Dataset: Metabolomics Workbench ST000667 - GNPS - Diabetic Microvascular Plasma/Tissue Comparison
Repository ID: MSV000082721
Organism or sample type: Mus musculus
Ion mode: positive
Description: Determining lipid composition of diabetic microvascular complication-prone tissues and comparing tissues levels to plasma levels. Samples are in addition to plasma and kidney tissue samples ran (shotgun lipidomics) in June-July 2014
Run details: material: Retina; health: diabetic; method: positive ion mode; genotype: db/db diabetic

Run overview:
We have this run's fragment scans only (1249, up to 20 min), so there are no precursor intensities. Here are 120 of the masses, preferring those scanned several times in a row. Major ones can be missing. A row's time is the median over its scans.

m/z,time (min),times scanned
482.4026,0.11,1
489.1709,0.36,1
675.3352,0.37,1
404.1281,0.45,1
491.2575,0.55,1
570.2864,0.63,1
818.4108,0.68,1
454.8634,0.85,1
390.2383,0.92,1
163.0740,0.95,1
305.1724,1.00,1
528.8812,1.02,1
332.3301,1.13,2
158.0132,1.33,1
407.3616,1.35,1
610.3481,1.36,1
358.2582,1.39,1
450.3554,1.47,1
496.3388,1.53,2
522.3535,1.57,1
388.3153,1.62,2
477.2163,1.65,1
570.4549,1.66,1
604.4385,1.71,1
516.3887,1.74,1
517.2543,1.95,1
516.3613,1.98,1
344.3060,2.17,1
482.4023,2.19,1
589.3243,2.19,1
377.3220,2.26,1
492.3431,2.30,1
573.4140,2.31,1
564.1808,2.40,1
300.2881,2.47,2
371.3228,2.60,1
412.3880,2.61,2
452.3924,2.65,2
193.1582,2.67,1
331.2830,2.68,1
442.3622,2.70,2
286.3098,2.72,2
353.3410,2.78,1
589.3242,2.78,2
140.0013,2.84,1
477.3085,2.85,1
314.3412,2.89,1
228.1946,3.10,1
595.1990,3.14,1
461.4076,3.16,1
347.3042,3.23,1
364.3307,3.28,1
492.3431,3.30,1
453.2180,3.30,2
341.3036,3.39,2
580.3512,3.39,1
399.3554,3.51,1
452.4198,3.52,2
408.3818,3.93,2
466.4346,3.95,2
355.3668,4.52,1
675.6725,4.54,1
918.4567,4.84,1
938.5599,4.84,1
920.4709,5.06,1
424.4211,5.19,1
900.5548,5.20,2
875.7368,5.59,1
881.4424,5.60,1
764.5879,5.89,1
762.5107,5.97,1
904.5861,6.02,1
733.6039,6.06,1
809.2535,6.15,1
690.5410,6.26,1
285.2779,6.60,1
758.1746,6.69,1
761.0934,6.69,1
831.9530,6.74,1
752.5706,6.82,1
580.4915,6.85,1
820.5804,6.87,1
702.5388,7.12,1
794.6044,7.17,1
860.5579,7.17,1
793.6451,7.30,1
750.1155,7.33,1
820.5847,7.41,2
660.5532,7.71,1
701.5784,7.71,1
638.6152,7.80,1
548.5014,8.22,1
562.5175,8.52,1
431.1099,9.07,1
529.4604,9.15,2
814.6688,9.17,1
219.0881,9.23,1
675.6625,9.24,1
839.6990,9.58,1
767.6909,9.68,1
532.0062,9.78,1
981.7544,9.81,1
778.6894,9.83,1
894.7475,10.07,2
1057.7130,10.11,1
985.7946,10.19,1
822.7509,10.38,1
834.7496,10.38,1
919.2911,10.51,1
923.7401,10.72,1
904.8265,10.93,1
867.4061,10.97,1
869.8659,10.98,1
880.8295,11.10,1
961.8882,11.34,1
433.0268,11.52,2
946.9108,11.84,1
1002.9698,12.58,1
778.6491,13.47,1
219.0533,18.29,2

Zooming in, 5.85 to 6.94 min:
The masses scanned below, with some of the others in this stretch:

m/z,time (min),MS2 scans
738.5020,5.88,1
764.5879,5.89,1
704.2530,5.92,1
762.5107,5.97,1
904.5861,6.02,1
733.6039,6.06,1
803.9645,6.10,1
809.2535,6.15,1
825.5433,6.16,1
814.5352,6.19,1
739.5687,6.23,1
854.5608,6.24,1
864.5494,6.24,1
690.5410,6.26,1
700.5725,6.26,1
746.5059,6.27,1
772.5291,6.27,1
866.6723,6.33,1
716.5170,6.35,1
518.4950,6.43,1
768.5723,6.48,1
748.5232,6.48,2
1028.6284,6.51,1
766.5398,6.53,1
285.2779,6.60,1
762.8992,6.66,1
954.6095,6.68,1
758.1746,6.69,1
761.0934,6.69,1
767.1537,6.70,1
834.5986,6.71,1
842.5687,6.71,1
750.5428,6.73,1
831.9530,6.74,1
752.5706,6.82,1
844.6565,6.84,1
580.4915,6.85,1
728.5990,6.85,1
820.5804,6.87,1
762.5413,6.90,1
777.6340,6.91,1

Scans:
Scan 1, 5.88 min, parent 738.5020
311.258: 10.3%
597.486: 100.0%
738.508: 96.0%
Composition C41H73NO8P+; not identified further.

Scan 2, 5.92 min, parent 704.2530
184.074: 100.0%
Formula candidates: C38H39N3NaO9+ 0.24. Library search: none.

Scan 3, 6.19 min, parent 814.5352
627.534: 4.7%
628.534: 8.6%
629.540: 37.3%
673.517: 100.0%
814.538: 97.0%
Level 3: PE 42:9 | C47H76NO8P | [M+H]+.
Fragment ions: 627.534 C41H71O4+; 814.538 C47H77NO8P+ (precursor)

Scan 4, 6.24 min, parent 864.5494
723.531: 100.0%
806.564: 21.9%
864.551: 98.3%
Fragments are those of a phosphatidylethanolamine. Mass fits PE 46:12, C51H78NO8P, as [M+H]+. Sum composition; the individual chains are not resolved.
Fragment ions: 806.564 C50H79O6P+•; 864.551 C51H79NO8P+ (precursor)

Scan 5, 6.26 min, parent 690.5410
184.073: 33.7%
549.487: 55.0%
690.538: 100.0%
ether phosphatidylcholine; PC O-30:1; C38H76NO7P; [M+H]+.
Fragment ions: 184.073 C5H15NO4P+; 549.487 C35H65O4+; 690.538 C38H77NO7P+ (precursor)

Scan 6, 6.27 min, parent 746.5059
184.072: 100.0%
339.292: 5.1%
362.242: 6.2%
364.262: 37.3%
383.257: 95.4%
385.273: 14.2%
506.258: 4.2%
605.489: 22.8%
The ion is best explained as C43H73NO7P+.
Fragment ions: 364.262 C18H39NO4P+

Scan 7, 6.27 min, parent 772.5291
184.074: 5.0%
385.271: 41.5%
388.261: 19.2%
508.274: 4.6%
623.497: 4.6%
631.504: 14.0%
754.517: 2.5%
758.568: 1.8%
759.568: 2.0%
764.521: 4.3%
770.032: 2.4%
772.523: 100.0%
Formula only (level 4): ion C45H75NO7P+; adduct uncertain.
Fragment ions: 184.074 C5H15NO4P+; 385.271 C18H42O6P+; 388.261 C20H39NO4P+; 754.517 C45H73NO6P+; 772.523 C45H75NO7P+ (precursor)

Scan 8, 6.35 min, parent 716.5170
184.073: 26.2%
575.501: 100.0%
Composition C39H75NO8P+; not identified further. Class: Glycerophospholipids.
Fragment ions: 184.073 C5H15NO4P+; 575.501 C37H67O4+

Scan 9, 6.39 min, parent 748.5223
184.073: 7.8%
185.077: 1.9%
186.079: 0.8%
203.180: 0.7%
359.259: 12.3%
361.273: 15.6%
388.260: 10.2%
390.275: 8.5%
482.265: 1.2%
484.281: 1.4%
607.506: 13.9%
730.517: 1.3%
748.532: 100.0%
Composition C43H75NO7P+; not identified further. Class: Glycerophospholipids.
Fragment ions: 184.073 C5H15NO4P+; 203.180 C15H23+; 359.259 C23H35O3+; 361.273 C23H37O3+; 388.260 C20H39NO4P+; 390.275 C24H38O4+•; 482.265 C25H41NO6P+; 484.281 C25H43NO6P+; 730.517 C43H73NO6P+; 748.532 C43H75NO7P+ (precursor)

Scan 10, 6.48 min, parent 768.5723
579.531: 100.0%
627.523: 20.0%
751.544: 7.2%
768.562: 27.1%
[M+NH4]+ of PG 34:0, C40H79O10P (rule-based lipid annotation). Only the total of carbons and double bonds is known.
Fragment ions: 627.523 C37H71O7+

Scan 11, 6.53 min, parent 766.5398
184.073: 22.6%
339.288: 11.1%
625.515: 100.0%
Composition C43H77NO8P+; not identified further.

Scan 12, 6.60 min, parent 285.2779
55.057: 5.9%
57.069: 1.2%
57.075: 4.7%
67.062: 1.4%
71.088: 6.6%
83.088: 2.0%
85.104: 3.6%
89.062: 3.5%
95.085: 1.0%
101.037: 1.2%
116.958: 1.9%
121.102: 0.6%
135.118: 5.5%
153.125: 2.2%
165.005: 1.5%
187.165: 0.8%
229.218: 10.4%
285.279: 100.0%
Ion C18H37O2+, likely [M+H]+ of C18H36O2; structure open.

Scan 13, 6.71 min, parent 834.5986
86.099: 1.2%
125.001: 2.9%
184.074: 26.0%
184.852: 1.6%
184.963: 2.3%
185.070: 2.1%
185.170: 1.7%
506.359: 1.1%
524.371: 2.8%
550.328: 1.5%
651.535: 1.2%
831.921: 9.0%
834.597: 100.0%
PC 40:6, C48H84NO8P, [M+H]+; phosphatidylcholine by its class-specific fragments.
Fragment ions: 184.074 C5H15NO4P+; 506.359 C26H53NO6P+; 550.328 C30H49NO6P+; 834.597 C48H85NO8P+ (precursor)

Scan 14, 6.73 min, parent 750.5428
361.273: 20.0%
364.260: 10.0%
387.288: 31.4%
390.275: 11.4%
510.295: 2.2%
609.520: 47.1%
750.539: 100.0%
Composition C43H77NO7P+; not identified further.
Fragment ions: 361.273 C23H37O3+; 364.260 C18H39NO4P+; 387.288 C25H39O3+; 750.539 C43H77NO7P+ (precursor)

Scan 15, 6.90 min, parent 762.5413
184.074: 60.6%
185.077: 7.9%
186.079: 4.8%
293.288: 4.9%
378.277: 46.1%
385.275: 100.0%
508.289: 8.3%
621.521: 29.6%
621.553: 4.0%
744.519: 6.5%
Composition C44H77NO7P+; not identified further. Class: Glycerophospholipids.
Fragment ions: 184.074 C5H15NO4P+; 378.277 C19H41NO4P+; 385.275 C25H37O3+

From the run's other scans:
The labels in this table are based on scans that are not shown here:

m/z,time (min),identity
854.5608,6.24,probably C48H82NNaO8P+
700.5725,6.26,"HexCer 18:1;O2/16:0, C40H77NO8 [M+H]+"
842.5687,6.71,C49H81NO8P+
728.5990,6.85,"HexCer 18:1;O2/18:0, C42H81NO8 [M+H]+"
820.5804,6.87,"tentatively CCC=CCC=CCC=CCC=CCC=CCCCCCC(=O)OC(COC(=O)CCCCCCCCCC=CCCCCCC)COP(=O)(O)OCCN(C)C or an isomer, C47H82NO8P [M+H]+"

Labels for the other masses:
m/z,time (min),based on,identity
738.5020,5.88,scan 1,probably C41H73NO8P+
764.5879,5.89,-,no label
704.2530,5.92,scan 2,no label
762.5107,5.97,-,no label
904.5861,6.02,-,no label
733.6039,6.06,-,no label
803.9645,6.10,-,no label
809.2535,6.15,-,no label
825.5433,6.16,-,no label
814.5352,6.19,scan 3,"PE 42:9, C47H76NO8P [M+H]+"
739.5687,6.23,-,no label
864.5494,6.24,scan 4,"PE 46:12, C51H78NO8P [M+H]+"
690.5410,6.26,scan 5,"PC O-30:1, C38H76NO7P [M+H]+"
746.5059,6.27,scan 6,C43H73NO7P+
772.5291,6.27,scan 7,C45H75NO7P+
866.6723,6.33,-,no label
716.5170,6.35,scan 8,C39H75NO8P+
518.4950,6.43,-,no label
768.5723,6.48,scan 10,"PG 34:0 or its isomer BMP, C40H79O10P [M+NH4]+"
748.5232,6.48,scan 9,C43H75NO7P+
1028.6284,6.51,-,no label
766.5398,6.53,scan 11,probably C43H77NO8P+
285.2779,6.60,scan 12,probably C18H36O2 [M+H]+
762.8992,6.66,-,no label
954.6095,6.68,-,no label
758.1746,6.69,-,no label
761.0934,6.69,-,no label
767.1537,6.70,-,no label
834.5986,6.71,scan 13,"PC 40:6, C48H84NO8P [M+H]+"
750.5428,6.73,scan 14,C43H77NO7P+
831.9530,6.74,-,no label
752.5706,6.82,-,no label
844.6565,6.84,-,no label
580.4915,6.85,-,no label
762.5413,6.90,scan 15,C44H77NO7P+
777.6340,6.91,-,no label